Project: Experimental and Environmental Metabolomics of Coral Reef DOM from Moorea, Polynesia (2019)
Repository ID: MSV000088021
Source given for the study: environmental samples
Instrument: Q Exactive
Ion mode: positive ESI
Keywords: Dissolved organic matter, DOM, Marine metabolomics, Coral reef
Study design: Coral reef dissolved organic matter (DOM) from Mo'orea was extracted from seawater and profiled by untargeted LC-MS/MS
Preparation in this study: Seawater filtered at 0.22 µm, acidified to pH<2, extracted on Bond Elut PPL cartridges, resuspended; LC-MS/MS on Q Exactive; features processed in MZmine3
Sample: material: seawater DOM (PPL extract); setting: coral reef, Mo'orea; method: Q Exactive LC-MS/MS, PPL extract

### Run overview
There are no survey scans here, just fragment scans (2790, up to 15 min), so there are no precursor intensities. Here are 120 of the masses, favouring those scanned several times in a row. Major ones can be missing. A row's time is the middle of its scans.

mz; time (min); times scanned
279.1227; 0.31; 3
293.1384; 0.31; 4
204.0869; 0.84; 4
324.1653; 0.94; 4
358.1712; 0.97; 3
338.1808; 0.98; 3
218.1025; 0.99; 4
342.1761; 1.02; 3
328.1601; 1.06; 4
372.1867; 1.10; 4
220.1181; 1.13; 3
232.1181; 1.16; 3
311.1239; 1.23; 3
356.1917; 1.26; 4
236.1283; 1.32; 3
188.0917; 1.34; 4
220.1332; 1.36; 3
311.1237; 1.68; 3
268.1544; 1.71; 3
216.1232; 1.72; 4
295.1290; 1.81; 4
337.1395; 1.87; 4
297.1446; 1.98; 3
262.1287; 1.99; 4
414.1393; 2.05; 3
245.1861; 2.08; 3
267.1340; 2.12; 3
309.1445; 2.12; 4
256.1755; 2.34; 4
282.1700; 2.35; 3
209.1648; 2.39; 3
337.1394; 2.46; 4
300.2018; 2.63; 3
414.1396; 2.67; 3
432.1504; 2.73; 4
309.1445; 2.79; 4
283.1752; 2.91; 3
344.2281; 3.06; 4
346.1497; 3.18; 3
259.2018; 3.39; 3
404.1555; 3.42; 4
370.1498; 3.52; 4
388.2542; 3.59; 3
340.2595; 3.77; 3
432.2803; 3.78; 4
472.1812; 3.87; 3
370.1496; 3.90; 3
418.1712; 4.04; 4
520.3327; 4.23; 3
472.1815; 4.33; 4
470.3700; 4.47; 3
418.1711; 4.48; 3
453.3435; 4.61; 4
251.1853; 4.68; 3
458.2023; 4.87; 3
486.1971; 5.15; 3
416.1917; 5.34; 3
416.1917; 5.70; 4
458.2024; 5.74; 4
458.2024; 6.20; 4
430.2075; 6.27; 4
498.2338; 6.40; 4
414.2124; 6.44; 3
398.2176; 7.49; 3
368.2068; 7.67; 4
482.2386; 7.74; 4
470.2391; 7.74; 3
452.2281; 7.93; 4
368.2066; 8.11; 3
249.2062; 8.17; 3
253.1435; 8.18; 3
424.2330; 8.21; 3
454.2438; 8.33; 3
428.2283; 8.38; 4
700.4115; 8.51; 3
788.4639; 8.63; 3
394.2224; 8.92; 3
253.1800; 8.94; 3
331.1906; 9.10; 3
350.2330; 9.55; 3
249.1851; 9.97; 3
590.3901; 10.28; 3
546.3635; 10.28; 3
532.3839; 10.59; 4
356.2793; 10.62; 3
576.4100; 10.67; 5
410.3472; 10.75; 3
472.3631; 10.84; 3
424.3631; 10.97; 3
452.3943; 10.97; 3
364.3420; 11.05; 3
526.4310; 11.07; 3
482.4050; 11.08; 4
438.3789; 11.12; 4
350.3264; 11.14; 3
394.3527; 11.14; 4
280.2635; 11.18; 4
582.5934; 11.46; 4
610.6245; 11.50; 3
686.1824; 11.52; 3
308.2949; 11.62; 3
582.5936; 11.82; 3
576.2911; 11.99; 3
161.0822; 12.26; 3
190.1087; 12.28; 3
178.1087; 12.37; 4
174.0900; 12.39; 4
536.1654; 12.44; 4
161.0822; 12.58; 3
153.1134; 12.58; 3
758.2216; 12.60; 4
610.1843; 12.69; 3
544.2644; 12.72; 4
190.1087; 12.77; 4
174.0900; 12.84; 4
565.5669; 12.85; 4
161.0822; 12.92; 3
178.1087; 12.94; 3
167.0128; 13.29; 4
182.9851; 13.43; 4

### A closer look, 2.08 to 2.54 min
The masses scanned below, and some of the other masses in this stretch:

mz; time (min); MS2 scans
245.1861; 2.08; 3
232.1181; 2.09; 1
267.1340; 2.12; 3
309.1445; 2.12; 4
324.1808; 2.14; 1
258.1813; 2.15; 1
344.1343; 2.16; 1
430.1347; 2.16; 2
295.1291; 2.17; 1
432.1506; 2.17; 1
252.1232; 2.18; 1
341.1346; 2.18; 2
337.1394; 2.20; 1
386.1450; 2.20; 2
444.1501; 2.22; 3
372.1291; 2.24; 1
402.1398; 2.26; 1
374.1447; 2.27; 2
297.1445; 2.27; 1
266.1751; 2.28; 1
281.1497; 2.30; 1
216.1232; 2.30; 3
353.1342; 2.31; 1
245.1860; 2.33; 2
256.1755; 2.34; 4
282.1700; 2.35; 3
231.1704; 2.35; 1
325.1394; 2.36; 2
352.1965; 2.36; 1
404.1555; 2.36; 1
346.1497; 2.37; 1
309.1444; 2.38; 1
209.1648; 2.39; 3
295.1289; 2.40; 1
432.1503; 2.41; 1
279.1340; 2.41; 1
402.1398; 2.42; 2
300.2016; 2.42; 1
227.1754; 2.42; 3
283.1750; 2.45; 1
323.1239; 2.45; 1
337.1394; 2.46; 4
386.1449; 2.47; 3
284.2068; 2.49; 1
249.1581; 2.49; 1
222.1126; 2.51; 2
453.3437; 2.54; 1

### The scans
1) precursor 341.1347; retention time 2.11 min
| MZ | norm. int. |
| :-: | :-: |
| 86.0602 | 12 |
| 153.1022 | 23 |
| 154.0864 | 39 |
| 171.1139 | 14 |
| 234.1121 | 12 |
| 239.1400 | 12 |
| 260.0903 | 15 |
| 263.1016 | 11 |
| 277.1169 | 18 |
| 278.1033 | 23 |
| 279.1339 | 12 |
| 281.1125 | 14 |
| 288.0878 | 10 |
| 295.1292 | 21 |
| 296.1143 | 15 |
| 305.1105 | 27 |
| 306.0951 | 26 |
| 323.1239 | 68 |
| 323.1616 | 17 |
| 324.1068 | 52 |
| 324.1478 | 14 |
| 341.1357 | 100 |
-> The ion is C15H21N2O7+. Confidence 1.00.
Annotated peaks: 86.0602 = C4H8NO+ | 153.1022 = C8H13N2O+ | 154.0864 = C8H12NO2+ | 171.1139 = C8H15N2O2+ | 234.1121 = C13H16NO3+ | 239.1400 = C12H19N2O3+ | 278.1033 = C14H16NO5+ (loss of CH5NO2) | 279.1339 = C14H19N2O4+ (loss of CH2O3) | 281.1125 = C13H17N2O5+ (loss of C2H4O2) | 288.0878 = C15H14NO5+ (loss of 2 H2O + NH3) | 295.1292 = C14H19N2O5+ (loss of CH2O2) | 323.1239 = C15H19N2O6+ (loss of H2O) | 341.1357 = precursor

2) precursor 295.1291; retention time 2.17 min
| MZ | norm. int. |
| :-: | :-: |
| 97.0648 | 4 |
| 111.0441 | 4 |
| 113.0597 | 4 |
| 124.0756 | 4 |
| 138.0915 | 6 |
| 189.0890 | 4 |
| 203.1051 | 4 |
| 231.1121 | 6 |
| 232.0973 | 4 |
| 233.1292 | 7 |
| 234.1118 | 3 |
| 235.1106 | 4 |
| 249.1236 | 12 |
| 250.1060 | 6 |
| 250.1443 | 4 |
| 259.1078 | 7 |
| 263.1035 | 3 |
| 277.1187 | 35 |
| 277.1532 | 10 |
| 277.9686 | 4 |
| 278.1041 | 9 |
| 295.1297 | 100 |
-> The ion is C14H19N2O5+. Confidence 1.00.
Annotated peaks: 97.0648 = C6H9O+ | 111.0441 = C6H7O2+ | 113.0597 = C6H9O2+ | 124.0756 = C7H10NO+ | 138.0915 = C8H12NO+ | 231.1121 = C13H15N2O2+ (loss of CH2O2 + H2O) | 232.0973 = C13H14NO3+ (loss of CH5NO2) | 233.1292 = C13H17N2O2+ (loss of CH2O3) | 234.1118 = C13H16NO3+ (loss of CH3NO2) | 249.1236 = C13H17N2O3+ (loss of CH2O2) | 259.1078 = C14H15N2O3+ (loss of 2 H2O) | 263.1035 = C13H15N2O4+ (loss of CH4O) | 277.1187 = C14H17N2O4+ (loss of H2O) | 295.1297 = precursor

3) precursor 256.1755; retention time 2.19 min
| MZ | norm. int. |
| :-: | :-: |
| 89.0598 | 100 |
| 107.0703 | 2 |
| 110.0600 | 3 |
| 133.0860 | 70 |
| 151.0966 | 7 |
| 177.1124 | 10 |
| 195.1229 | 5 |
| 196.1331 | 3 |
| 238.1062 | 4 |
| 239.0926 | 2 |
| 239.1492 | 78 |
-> [M+NH4]+ of C10H22O6: pentaethylene glycol, OCCOCCOCCOCCOCCO. Confidence 0.91. Likely class: Organooxygen compounds.
Structure candidates for C10H22O6 [M+NH4]+, most likely first: pentaethylene glycol, OCCOCCOCCOCCOCCO, p=0.91 | not listed, p=0.09
Annotated peaks: 89.0598 = C4H9O2+ (piece *CCOCCO) | 133.0860 = C6H13O3+ (piece *CCOCCOCCO) | 151.0966 = C6H15O4+ (piece *OCCOCCOCCO) | 177.1124 = C8H17O4+ (piece *CCOCCOCCOCCO) | 195.1229 = C8H19O5+ (piece *OCCOCCOCCOCCO) | 239.1492 = C10H23O6+ (loss of NH3)

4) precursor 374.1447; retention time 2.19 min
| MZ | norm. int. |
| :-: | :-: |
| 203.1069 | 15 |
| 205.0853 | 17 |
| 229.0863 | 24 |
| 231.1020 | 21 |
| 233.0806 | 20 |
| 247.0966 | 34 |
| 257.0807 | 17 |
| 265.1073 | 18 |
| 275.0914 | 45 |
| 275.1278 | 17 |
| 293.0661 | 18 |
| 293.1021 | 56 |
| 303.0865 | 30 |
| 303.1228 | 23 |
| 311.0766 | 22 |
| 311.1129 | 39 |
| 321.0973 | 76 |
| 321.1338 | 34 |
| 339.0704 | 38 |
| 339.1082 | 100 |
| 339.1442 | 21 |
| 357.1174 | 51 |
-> Ion C16H24NO9+, likely [M+NH4]+ of C16H20O9; structure open. Confidence 0.96.
Annotated peaks: 203.1069 = C13H15O2+ | 205.0853 = C12H13O3+ | 229.0863 = C14H13O3+ | 231.1020 = C14H15O3+ | 233.0806 = C13H13O4+ | 247.0966 = C14H15O4+ | 257.0807 = C15H13O4+ | 265.1073 = C14H17O5+ | 275.0914 = C15H15O5+ | 293.0661 = C14H13O7+ | 293.1021 = C15H17O6+ | 303.0865 = C16H15O6+ | 311.0766 = C14H15O8+ | 311.1129 = C15H19O7+ (loss of CH5NO2) | 321.0973 = C16H17O7+ (loss of 2 H2O + NH3) | 339.1082 = C16H19O8+ (loss of H2O + NH3) | 357.1174 = C16H21O9+ (loss of NH3)

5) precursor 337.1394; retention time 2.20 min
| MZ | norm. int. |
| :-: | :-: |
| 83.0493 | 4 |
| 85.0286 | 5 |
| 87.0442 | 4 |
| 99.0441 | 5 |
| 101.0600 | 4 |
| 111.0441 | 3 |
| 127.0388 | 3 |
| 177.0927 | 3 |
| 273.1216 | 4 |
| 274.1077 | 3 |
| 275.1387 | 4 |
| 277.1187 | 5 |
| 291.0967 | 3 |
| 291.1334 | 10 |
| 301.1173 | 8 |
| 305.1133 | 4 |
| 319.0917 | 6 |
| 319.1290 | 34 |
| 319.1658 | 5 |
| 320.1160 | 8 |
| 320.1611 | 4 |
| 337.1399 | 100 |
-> The ion is C16H21N2O6+. Confidence 0.98.
Annotated peaks: 83.0493 = C5H7O+ | 85.0286 = C4H5O2+ | 87.0442 = C4H7O2+ | 99.0441 = C5H7O2+ | 101.0600 = C5H9O2+ | 111.0441 = C6H7O2+ | 127.0388 = C6H7O3+ | 273.1216 = C12H19NO6+• | 274.1077 = C15H16NO4+ (loss of CH5NO2) | 275.1387 = C15H19N2O3+ (loss of CH2O3) | 277.1187 = C14H17N2O4+ (loss of C2H4O2) | 291.1334 = C15H19N2O4+ (loss of CH2O2) | 305.1133 = C15H17N2O5+ (loss of CH4O) | 319.1290 = C16H19N2O5+ (loss of H2O) | 337.1399 = precursor

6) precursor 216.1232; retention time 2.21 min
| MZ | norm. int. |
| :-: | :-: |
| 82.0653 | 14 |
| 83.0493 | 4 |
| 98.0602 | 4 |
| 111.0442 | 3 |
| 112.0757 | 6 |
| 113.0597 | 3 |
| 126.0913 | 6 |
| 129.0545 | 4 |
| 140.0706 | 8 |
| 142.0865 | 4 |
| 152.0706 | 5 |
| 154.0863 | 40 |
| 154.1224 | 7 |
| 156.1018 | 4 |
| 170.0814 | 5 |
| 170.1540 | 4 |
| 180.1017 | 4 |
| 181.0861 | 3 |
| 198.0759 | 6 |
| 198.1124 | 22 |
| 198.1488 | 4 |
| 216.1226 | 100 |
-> Ion C10H18NO4+, likely [M+H]+ of C10H17NO4; structure open. Confidence 0.86.
Annotated peaks: 82.0653 = C5H8N+ | 83.0493 = C5H7O+ | 98.0602 = C5H8NO+ | 111.0442 = C6H7O2+ | 112.0757 = C6H10NO+ | 113.0597 = C6H9O2+ | 126.0913 = C7H12NO+ (loss of C3H6O3) | 129.0545 = C6H9O3+ (loss of C4H9NO) | 140.0706 = C7H10NO2+ (loss of C3H8O2) | 142.0865 = C7H12NO2+ (loss of C3H6O2) | 152.0706 = C8H10NO2+ | 154.0863 = C8H12NO2+ (loss of C2H6O2) | 154.1224 = C9H16NO+ (loss of CH2O3) | 156.1018 = C8H14NO2+ (loss of C2H4O2) | 170.0814 = C8H12NO3+ (loss of C2H6O) | 180.1017 = C10H14NO2+ (loss of 2 H2O) | 181.0861 = C10H13O3+ (loss of H2O + NH3) | 198.1124 = C10H16NO3+ (loss of H2O) | 216.1226 = precursor

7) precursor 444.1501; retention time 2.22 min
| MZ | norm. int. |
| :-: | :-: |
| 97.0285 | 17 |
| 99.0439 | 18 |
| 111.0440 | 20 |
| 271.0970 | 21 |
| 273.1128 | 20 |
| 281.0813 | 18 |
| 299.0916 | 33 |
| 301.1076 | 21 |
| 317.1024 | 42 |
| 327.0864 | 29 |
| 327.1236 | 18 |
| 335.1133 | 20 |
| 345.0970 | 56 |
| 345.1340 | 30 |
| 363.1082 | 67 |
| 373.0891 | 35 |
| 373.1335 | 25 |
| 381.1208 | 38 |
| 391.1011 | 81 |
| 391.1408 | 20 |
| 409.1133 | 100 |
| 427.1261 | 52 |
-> Ion C19H26NO11+, likely [M+NH4]+ of C19H22O11; structure open. Confidence 0.97.
Annotated peaks: 97.0285 = C5H5O2+ | 99.0439 = C5H7O2+ | 111.0440 = C6H7O2+ | 271.0970 = C16H15O4+ | 273.1128 = C16H17O4+ | 281.0813 = C17H13O4+ | 299.0916 = C17H15O5+ | 301.1076 = C17H17O5+ | 317.1024 = C17H17O6+ | 327.0864 = C18H15O6+ | 335.1133 = C17H19O7+ | 345.0970 = C18H17O7+ | 363.1082 = C18H19O8+ | 409.1133 = C19H21O10+ (loss of H2O + NH3)

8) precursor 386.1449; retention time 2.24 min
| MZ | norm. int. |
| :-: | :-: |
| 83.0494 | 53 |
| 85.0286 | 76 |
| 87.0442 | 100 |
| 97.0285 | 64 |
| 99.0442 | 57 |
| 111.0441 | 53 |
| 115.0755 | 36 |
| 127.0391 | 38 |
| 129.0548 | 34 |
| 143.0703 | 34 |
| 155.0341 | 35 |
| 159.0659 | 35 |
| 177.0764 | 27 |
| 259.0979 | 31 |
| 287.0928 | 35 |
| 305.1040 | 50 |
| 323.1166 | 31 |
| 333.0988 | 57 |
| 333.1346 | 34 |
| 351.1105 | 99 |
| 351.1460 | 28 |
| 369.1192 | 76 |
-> Ion C17H24NO9+, likely [M+NH4]+ of C17H20O9; structure open. Confidence 0.95.
Annotated peaks: 83.0494 = C5H7O+ | 85.0286 = C4H5O2+ | 87.0442 = C4H7O2+ | 97.0285 = C5H5O2+ | 99.0442 = C5H7O2+ | 111.0441 = C6H7O2+ | 115.0755 = C6H11O2+ | 127.0391 = C6H7O3+ | 129.0548 = C6H9O3+ | 143.0703 = C7H11O3+ | 155.0341 = C7H7O4+ | 159.0659 = C7H11O4+ | 177.0764 = C7H13O5+ | 369.1192 = C17H21O9+ (loss of NH3)

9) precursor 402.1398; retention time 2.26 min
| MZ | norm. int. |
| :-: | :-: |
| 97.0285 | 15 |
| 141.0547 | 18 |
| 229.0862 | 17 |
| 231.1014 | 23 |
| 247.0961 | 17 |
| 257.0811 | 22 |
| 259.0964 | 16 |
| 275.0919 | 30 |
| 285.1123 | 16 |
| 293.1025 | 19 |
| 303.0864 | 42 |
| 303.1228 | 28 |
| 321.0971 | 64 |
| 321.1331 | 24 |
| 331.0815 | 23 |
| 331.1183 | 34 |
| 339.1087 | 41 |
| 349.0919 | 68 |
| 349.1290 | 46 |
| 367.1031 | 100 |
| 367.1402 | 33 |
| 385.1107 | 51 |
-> Ion C17H24NO10+, likely [M+NH4]+ of C17H20O10; structure open. Confidence 0.94.
Annotated peaks: 97.0285 = C5H5O2+ | 141.0547 = C7H9O3+ | 229.0862 = C14H13O3+ | 231.1014 = C14H15O3+ | 247.0961 = C14H15O4+ | 257.0811 = C15H13O4+ | 259.0964 = C15H15O4+ | 275.0919 = C15H15O5+ | 293.1025 = C15H17O6+ | 303.0864 = C16H15O6+ | 321.0971 = C16H17O7+ | 331.0815 = C17H15O7+ | 339.1087 = C16H19O8+ (loss of CH5NO2) | 349.0919 = C17H17O8+ (loss of 2 H2O + NH3) | 367.1031 = C17H19O9+ (loss of H2O + NH3)

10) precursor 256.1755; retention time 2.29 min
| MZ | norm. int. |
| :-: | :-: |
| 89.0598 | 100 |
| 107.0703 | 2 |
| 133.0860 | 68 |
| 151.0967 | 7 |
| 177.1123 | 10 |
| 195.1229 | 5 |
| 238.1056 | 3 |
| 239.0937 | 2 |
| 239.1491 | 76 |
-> [M+NH4]+ of C10H22O6: pentaethylene glycol, OCCOCCOCCOCCOCCO. Confidence 0.91. Likely class: Organooxygen compounds.
Structure candidates for C10H22O6 [M+NH4]+, most likely first: pentaethylene glycol, OCCOCCOCCOCCOCCO, p=0.91 | not listed, p=0.09
Annotated peaks: 89.0598 = C4H9O2+ (piece *CCOCCO) | 133.0860 = C6H13O3+ (piece *CCOCCOCCO) | 151.0967 = C6H15O4+ (piece *OCCOCCOCCO) | 177.1123 = C8H17O4+ (piece *CCOCCOCCOCCO) | 195.1229 = C8H19O5+ (piece *OCCOCCOCCOCCO) | 239.1491 = C10H23O6+ (loss of NH3)

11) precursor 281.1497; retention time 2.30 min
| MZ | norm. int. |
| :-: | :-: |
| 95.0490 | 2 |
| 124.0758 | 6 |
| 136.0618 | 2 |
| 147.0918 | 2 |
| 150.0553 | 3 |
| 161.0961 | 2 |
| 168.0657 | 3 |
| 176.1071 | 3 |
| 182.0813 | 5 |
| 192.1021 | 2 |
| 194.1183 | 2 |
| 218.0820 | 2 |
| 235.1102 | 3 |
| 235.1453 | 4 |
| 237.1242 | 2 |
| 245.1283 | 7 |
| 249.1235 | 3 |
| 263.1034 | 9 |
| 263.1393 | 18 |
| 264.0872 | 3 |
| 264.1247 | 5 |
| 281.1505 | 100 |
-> The ion is C14H21N2O4+. Confidence 0.95.
Annotated peaks: 95.0490 = C6H7O+ | 124.0758 = C7H10NO+ | 147.0918 = C9H11N2+ | 150.0553 = C8H8NO2+ | 161.0961 = C11H13O+ | 168.0657 = C8H10NO3+ | 176.1071 = C11H14NO+ | 182.0813 = C9H12NO3+ (loss of C5H9NO) | 192.1021 = C11H14NO2+ (loss of C3H7NO2) | 194.1183 = C11H16NO2+ (loss of C3H5NO2) | 218.0820 = C12H12NO3+ | 237.1242 = C12H17N2O3+ (loss of C2H4O) | 245.1283 = C14H17N2O2+ (loss of 2 H2O) | 249.1235 = C13H17N2O3+ (loss of CH4O) | 263.1393 = C14H19N2O3+ (loss of H2O) | 281.1505 = precursor

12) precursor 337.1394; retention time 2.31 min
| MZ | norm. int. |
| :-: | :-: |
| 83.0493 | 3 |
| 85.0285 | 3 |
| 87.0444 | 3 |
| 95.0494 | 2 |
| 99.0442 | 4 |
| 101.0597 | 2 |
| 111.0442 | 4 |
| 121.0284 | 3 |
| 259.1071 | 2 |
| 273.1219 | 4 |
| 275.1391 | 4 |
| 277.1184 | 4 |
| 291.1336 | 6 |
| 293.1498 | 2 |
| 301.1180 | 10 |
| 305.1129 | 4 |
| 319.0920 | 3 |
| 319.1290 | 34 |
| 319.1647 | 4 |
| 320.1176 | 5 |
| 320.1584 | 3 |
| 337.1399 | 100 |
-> Ion C16H21N2O6+, likely [M+H]+ of C16H20N2O6; structure open. Confidence 0.77.
Annotated peaks: 83.0493 = C5H7O+ | 85.0285 = C4H5O2+ | 87.0444 = C4H7O2+ | 95.0494 = C6H7O+ | 99.0442 = C5H7O2+ | 101.0597 = C5H9O2+ | 111.0442 = C6H7O2+ | 121.0284 = C7H5O2+ | 259.1071 = C14H15N2O3+ (loss of C2H6O3) | 275.1391 = C15H19N2O3+ (loss of CH2O3) | 277.1184 = C14H17N2O4+ (loss of C2H4O2) | 291.1336 = C15H19N2O4+ (loss of CH2O2) | 293.1498 = C15H21N2O4+ (loss of CO2) | 301.1180 = C16H17N2O4+ (loss of 2 H2O) | 305.1129 = C15H17N2O5+ (loss of CH4O) | 319.1290 = C16H19N2O5+ (loss of H2O) | 337.1399 = precursor

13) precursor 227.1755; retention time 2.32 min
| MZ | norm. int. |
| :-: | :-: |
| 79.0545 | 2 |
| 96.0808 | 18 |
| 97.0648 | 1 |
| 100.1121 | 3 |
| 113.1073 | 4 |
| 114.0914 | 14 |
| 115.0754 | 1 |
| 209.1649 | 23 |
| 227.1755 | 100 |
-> The ion is C12H23N2O2+. Confidence 0.99.
Annotated peaks: 79.0545 = C6H7+ | 96.0808 = C6H10N+ | 100.1121 = C6H14N+ | 113.1073 = C6H13N2+ | 114.0914 = C6H12NO+ | 115.0754 = C6H11O2+ | 209.1649 = C12H21N2O+ (loss of H2O) | 227.1755 = precursor

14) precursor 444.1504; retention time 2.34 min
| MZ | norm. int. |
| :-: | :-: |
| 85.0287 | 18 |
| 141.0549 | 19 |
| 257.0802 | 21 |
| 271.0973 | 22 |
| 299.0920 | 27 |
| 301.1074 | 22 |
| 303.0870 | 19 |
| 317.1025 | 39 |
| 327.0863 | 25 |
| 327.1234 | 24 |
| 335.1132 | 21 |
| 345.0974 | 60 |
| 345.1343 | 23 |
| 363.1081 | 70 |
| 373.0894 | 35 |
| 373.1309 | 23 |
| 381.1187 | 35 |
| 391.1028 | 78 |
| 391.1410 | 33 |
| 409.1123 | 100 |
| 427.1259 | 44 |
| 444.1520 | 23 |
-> Ion C19H26NO11+, likely [M+NH4]+ of C19H22O11; structure open. Confidence 0.98.
Annotated peaks: 85.0287 = C4H5O2+ | 141.0549 = C7H9O3+ | 271.0973 = C16H15O4+ | 299.0920 = C17H15O5+ | 301.1074 = C17H17O5+ | 303.0870 = C16H15O6+ | 317.1025 = C17H17O6+ | 327.0863 = C18H15O6+ | 335.1132 = C17H19O7+ | 345.0974 = C18H17O7+ | 363.1081 = C18H19O8+ | 381.1187 = C18H21O9+ (loss of CH5NO2) | 391.1028 = C19H19O9+ (loss of 2 H2O + NH3) | 409.1123 = C19H21O10+ (loss of H2O + NH3) | 444.1520 = precursor

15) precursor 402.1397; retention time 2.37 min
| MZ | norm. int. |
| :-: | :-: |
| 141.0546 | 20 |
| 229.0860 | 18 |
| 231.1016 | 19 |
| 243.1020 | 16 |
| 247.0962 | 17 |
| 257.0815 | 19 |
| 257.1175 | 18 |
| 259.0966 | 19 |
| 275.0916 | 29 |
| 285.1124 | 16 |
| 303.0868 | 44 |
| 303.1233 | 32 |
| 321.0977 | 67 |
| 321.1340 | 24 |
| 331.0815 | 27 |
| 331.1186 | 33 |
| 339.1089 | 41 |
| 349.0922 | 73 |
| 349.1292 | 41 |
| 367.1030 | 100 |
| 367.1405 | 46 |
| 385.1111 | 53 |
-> Ion C17H24NO10+, likely [M+NH4]+ of C17H20O10; structure open. Confidence 0.97.
Annotated peaks: 141.0546 = C7H9O3+ | 229.0860 = C14H13O3+ | 231.1016 = C14H15O3+ | 243.1020 = C15H15O3+ | 247.0962 = C14H15O4+ | 257.0815 = C15H13O4+ | 257.1175 = C16H17O3+ | 259.0966 = C15H15O4+ | 275.0916 = C15H15O5+ | 303.0868 = C16H15O6+ | 321.0977 = C16H17O7+ | 331.0815 = C17H15O7+ | 339.1089 = C16H19O8+ (loss of CH5NO2) | 349.0922 = C17H17O8+ (loss of 2 H2O + NH3) | 367.1030 = C17H19O9+ (loss of H2O + NH3)

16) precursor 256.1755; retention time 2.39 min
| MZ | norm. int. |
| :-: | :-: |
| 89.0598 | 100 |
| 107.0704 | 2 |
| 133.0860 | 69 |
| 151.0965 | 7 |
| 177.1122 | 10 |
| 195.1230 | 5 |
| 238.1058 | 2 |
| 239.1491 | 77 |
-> [M+NH4]+ of C10H22O6: pentaethylene glycol, OCCOCCOCCOCCOCCO. Confidence 0.91. Likely class: Organooxygen compounds.
Structure candidates for C10H22O6 [M+NH4]+, most likely first: pentaethylene glycol, OCCOCCOCCOCCOCCO, p=0.91 | not listed, p=0.09
Annotated peaks: 89.0598 = C4H9O2+ (piece *CCOCCO) | 133.0860 = C6H13O3+ (piece *CCOCCOCCO) | 151.0965 = C6H15O4+ (piece *OCCOCCOCCO) | 177.1122 = C8H17O4+ (piece *CCOCCOCCOCCO) | 195.1230 = C8H19O5+ (piece *OCCOCCOCCOCCO) | 239.1491 = C10H23O6+ (loss of NH3)

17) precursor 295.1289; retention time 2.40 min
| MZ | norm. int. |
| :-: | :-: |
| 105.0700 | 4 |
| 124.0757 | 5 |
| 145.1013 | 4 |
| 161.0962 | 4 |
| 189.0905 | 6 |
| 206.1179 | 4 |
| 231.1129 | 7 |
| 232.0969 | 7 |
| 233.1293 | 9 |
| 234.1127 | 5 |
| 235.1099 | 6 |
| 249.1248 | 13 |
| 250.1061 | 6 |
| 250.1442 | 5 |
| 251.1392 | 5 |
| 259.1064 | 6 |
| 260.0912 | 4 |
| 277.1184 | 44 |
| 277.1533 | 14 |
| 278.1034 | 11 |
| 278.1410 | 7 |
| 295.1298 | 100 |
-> The ion is C14H19N2O5+. Confidence 1.00.
Annotated peaks: 105.0700 = C8H9+ | 124.0757 = C7H10NO+ | 145.1013 = C11H13+ | 161.0962 = C11H13O+ | 189.0905 = C12H13O2+ | 206.1179 = C12H16NO2+ (loss of C2H3NO3) | 231.1129 = C13H15N2O2+ (loss of CH2O2 + H2O) | 232.0969 = C13H14NO3+ (loss of CH5NO2) | 233.1293 = C13H17N2O2+ (loss of CH2O3) | 234.1127 = C13H16NO3+ (loss of CH3NO2) | 251.1392 = C13H19N2O3+ (loss of CO2) | 260.0912 = C14H14NO4+ (loss of H2O + NH3) | 277.1184 = C14H17N2O4+ (loss of H2O) | 278.1034 = C14H16NO5+ (loss of NH3) | 295.1298 = precursor

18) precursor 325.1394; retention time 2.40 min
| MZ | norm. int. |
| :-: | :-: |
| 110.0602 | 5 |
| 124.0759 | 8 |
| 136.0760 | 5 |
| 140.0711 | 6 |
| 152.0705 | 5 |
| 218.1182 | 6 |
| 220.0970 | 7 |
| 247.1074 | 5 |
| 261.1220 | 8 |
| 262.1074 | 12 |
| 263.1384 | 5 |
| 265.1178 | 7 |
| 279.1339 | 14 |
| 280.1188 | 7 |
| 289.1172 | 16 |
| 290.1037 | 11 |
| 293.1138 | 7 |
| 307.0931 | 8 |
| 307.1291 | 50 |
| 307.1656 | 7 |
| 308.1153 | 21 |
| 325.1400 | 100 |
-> The ion is C15H21N2O6+. Confidence 0.99.
Annotated peaks: 110.0602 = C6H8NO+ | 124.0759 = C7H10NO+ | 136.0760 = C8H10NO+ | 140.0711 = C7H10NO2+ | 152.0705 = C8H10NO2+ | 218.1182 = C13H16NO2+ | 220.0970 = C12H14NO3+ | 247.1074 = C13H15N2O3+ (loss of C2H6O3) | 262.1074 = C14H16NO4+ (loss of CH5NO2) | 263.1384 = C14H19N2O3+ (loss of CH2O3) | 265.1178 = C13H17N2O4+ (loss of C2H4O2) | 279.1339 = C14H19N2O4+ (loss of CH2O2) | 280.1188 = C14H18NO5+ (loss of CH3NO) | 293.1138 = C14H17N2O5+ (loss of CH4O) | 307.1291 = C15H19N2O5+ (loss of H2O) | 325.1400 = precursor

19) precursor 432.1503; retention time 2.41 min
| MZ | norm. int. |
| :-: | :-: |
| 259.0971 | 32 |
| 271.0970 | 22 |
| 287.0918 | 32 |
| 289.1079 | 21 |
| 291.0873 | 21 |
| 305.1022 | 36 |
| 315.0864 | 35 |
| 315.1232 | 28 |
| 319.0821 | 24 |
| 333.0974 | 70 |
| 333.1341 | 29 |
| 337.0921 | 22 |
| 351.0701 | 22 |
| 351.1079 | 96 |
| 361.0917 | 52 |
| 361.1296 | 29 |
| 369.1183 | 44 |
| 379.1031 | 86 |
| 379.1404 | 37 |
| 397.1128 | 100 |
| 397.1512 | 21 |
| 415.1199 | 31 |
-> Ion C18H26NO11+, likely [M+NH4]+ of C18H22O11; structure open. Confidence 0.90.
Annotated peaks: 259.0971 = C15H15O4+ | 271.0970 = C16H15O4+ | 287.0918 = C16H15O5+ | 289.1079 = C16H17O5+ | 291.0873 = C15H15O6+ | 305.1022 = C16H17O6+ | 315.0864 = C17H15O6+ | 319.0821 = C16H15O7+ | 333.0974 = C17H17O7+ | 337.0921 = C16H17O8+ | 351.0701 = C16H15O9+ | 351.1079 = C17H19O8+ | 361.0917 = C18H17O8+ | 369.1183 = C17H21O9+ (loss of CH5NO2) | 379.1031 = C18H19O9+ (loss of 2 H2O + NH3) | 397.1128 = C18H21O10+ (loss of H2O + NH3)

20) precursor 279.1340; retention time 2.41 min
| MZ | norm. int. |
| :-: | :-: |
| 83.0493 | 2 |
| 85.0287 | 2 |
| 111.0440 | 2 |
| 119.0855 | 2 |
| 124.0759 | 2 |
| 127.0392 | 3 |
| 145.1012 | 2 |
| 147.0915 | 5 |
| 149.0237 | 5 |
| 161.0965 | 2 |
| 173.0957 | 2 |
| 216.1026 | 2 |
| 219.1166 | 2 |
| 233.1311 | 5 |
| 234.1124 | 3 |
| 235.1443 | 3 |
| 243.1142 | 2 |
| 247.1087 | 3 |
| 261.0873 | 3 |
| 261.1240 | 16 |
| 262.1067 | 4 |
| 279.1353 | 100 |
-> The ion is C14H19N2O4+. Confidence 0.94.
Annotated peaks: 83.0493 = C5H7O+ | 85.0287 = C4H5O2+ | 111.0440 = C6H7O2+ | 119.0855 = C9H11+ | 124.0759 = C7H10NO+ | 127.0392 = C6H7O3+ | 145.1012 = C11H13+ | 147.0915 = C9H11N2+ | 149.0237 = C8H5O3+ | 161.0965 = C11H13O+ | 173.0957 = C12H13O+ | 216.1026 = C13H14NO2+ (loss of CH5NO2) | 234.1124 = C13H16NO3+ (loss of CH3NO) | 235.1443 = C13H19N2O2+ (loss of CO2) | 247.1087 = C13H15N2O3+ (loss of CH4O) | 261.1240 = C14H17N2O3+ (loss of H2O) | 262.1067 = C14H16NO4+ (loss of NH3) | 279.1353 = precursor

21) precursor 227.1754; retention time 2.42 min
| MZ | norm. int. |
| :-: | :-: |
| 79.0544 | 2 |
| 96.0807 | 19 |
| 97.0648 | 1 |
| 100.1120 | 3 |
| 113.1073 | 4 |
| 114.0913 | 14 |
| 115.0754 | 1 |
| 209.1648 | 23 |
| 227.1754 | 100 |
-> The ion is C12H23N2O2+. Confidence 0.99.
Annotated peaks: 79.0544 = C6H7+ | 96.0807 = C6H10N+ | 100.1120 = C6H14N+ | 113.1073 = C6H13N2+ | 114.0913 = C6H12NO+ | 115.0754 = C6H11O2+ | 209.1648 = C12H21N2O+ (loss of H2O) | 227.1754 = precursor

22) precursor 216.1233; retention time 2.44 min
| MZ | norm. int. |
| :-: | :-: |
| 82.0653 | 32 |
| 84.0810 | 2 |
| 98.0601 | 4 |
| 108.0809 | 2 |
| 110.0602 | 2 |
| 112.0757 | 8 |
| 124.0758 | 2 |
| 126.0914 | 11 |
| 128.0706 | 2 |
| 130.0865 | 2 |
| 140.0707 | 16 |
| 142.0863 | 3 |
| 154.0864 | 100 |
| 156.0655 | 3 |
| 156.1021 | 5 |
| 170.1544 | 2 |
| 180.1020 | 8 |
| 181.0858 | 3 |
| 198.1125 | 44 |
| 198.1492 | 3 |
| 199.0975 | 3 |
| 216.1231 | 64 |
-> Ion C10H18NO4+, likely [M+H]+ of C10H17NO4; structure open. Confidence 0.90.
Annotated peaks: 82.0653 = C5H8N+ | 98.0601 = C5H8NO+ | 112.0757 = C6H10NO+ | 126.0914 = C7H12NO+ (loss of C3H6O3) | 140.0707 = C7H10NO2+ (loss of C3H8O2) | 154.0864 = C8H12NO2+ (loss of C2H6O2) | 156.1021 = C8H14NO2+ (loss of C2H4O2) | 180.1020 = C10H14NO2+ (loss of 2 H2O) | 198.1125 = C10H16NO3+ (loss of H2O) | 216.1231 = precursor

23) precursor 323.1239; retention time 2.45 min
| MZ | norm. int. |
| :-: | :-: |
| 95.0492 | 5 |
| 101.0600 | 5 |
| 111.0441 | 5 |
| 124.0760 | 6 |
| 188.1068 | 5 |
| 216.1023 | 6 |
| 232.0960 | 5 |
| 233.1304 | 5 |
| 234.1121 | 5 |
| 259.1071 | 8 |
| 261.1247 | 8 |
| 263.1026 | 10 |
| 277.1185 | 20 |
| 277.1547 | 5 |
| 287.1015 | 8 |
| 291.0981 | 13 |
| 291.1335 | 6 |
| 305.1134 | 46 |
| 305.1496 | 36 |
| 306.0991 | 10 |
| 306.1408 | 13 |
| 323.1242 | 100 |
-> The ion is C15H19N2O6+. Confidence 0.99.
Annotated peaks: 95.0492 = C6H7O+ | 101.0600 = C5H9O2+ | 111.0441 = C6H7O2+ | 124.0760 = C7H10NO+ | 188.1068 = C12H14NO+ | 216.1023 = C13H14NO2+ | 232.0960 = C13H14NO3+ (loss of C2H5NO3) | 234.1121 = C13H16NO3+ (loss of C2H3NO3) | 259.1071 = C14H15N2O3+ (loss of CH2O2 + H2O) | 263.1026 = C13H15N2O4+ (loss of C2H4O2) | 277.1185 = C14H17N2O4+ (loss of CH2O2) | 291.0981 = C14H15N2O5+ (loss of CH4O) | 305.1134 = C15H17N2O5+ (loss of H2O) | 323.1242 = precursor

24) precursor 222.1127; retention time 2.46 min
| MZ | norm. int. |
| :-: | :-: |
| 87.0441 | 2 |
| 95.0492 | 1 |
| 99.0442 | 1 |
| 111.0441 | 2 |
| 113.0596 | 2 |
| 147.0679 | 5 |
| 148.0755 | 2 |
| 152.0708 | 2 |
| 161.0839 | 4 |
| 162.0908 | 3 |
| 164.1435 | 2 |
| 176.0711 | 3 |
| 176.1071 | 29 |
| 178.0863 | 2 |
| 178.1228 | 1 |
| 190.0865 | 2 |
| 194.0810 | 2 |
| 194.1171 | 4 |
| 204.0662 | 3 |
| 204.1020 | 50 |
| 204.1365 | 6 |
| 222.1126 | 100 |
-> Ion C12H16NO3+, likely [M+H]+ of C12H15NO3; structure open. Confidence 0.70.
Annotated peaks: 148.0755 = C9H10NO+ (loss of C3H6O2) | 162.0908 = C10H12NO+ (loss of C2H4O2) | 176.0711 = C10H10NO2+ (loss of C2H6O) | 176.1071 = C11H14NO+ (loss of CH2O2) | 190.0865 = C11H12NO2+ (loss of CH4O) | 194.0810 = C10H12NO3+ (loss of C2H4) | 194.1171 = C11H16NO2+ (loss of CO) | 204.1020 = C12H14NO2+ (loss of H2O) | 222.1126 = precursor

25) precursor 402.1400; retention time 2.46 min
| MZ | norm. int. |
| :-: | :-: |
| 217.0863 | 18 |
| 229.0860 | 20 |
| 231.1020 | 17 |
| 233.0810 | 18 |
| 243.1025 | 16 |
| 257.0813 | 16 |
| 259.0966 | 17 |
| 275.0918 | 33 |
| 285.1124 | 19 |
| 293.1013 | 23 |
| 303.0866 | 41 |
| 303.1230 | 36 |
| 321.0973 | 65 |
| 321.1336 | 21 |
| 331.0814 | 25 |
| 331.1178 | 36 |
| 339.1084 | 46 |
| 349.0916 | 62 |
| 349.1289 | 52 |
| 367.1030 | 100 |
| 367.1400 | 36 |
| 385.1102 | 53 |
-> Ion C17H24NO10+, likely [M+NH4]+ of C17H20O10; structure open. Confidence 0.96.
Annotated peaks: 217.0863 = C13H13O3+ | 229.0860 = C14H13O3+ | 231.1020 = C14H15O3+ | 233.0810 = C13H13O4+ | 243.1025 = C15H15O3+ | 257.0813 = C15H13O4+ | 259.0966 = C15H15O4+ | 275.0918 = C15H15O5+ | 293.1013 = C15H17O6+ | 303.0866 = C16H15O6+ | 321.0973 = C16H17O7+ | 331.0814 = C17H15O7+ | 339.1084 = C16H19O8+ (loss of CH5NO2) | 349.0916 = C17H17O8+ (loss of 2 H2O + NH3) | 367.1030 = C17H19O9+ (loss of H2O + NH3)

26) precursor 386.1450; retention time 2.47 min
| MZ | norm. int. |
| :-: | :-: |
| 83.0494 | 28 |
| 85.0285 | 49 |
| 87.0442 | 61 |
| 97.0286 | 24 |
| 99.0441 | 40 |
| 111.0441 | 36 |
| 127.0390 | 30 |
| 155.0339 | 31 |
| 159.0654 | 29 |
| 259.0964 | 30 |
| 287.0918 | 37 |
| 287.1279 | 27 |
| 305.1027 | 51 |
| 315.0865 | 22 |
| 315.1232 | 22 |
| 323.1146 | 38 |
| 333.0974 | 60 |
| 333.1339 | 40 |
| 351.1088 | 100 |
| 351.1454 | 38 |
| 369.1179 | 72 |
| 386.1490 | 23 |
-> The ion is C17H24NO9+. Confidence 1.00.
Annotated peaks: 83.0494 = C5H7O+ | 85.0285 = C4H5O2+ | 87.0442 = C4H7O2+ | 97.0286 = C5H5O2+ | 99.0441 = C5H7O2+ | 111.0441 = C6H7O2+ | 127.0390 = C6H7O3+ | 155.0339 = C7H7O4+ | 159.0654 = C7H11O4+ | 259.0964 = C15H15O4+ | 287.0918 = C16H15O5+ | 305.1027 = C16H17O6+ | 315.0865 = C17H15O6+ | 333.0974 = C17H17O7+ (loss of 2 H2O + NH3) | 351.1088 = C17H19O8+ (loss of H2O + NH3) | 369.1179 = C17H21O9+ (loss of NH3) | 386.1490 = precursor

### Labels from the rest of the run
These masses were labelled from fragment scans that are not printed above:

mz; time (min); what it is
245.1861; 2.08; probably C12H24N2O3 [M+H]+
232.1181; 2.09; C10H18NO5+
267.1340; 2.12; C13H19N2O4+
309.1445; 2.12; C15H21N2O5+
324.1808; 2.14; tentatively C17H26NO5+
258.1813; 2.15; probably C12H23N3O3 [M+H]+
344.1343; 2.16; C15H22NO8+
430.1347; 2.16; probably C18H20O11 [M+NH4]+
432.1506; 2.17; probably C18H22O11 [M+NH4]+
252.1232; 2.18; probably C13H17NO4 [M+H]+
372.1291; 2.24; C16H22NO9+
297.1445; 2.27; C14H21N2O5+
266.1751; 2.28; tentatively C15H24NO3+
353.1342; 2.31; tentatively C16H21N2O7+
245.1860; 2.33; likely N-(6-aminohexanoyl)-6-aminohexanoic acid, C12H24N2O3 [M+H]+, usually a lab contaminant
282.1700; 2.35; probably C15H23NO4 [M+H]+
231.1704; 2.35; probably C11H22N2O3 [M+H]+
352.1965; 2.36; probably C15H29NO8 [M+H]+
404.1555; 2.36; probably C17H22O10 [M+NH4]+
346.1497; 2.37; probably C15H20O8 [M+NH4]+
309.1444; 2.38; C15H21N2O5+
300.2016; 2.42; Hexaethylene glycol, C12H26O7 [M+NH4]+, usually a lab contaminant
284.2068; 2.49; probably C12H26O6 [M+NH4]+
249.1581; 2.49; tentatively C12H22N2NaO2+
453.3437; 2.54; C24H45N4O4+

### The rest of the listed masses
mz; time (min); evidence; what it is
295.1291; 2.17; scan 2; C14H19N2O5+
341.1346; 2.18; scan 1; C15H21N2O7+
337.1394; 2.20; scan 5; C16H21N2O6+
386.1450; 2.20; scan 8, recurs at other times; probably C17H20O9 [M+NH4]+ (perhaps background, or a peak's tail)
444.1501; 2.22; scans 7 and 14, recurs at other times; probably C19H22O11 [M+NH4]+ (perhaps background, or a peak's tail)
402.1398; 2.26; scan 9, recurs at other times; probably C17H20O10 [M+NH4]+ (perhaps background, or a peak's tail)
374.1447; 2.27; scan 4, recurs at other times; probably C16H20O9 [M+NH4]+ (perhaps background, or a peak's tail)
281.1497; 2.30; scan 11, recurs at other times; C14H21N2O4+ (perhaps background, or a peak's tail)
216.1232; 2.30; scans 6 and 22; probably C10H17NO4 [M+H]+
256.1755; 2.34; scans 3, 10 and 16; pentaethylene glycol, C10H22O6 [M+NH4]+, usually a lab contaminant
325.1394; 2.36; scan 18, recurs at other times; C15H21N2O6+ (perhaps background, or a peak's tail)
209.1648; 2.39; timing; probably [M+H-2H2O]+ of the molecule that gives 245.1860 (likely N-(6-aminohexanoyl)-6-aminohexanoic acid), usually a lab contaminant
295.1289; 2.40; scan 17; C14H19N2O5+
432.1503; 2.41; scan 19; probably C18H22O11 [M+NH4]+
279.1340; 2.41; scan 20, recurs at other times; C14H19N2O4+ (perhaps background, or a peak's tail)
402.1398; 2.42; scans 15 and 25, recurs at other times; probably C17H20O10 [M+NH4]+ (perhaps background, or a peak's tail)
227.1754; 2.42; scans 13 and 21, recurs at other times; C12H23N2O2+ (perhaps background, or a peak's tail)
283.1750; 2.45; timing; probably [M+H]+ of the molecule that gives 300.2016 (Hexaethylene glycol), usually a lab contaminant
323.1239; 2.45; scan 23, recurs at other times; C15H19N2O6+ (perhaps background, or a peak's tail)
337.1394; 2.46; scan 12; probably C16H20N2O6 [M+H]+
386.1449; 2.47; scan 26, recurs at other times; C17H24NO9+ (perhaps background, or a peak's tail)
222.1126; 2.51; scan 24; probably C12H15NO3 [M+H]+

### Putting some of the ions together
- At 2.33 min, 2 masses probably come from one molecule, likely N-(6-aminohexanoyl)-6-aminohexanoic acid (C12H24N2O3), usually a lab contaminant: 245.1860 [M+H]+ and 209.1648 [M+H-2H2O]+.
- At 2.42 min, 2 masses probably come from one molecule, Hexaethylene glycol (C12H26O7), usually a lab contaminant: 300.2016 [M+NH4]+ and 283.1750 [M+H]+.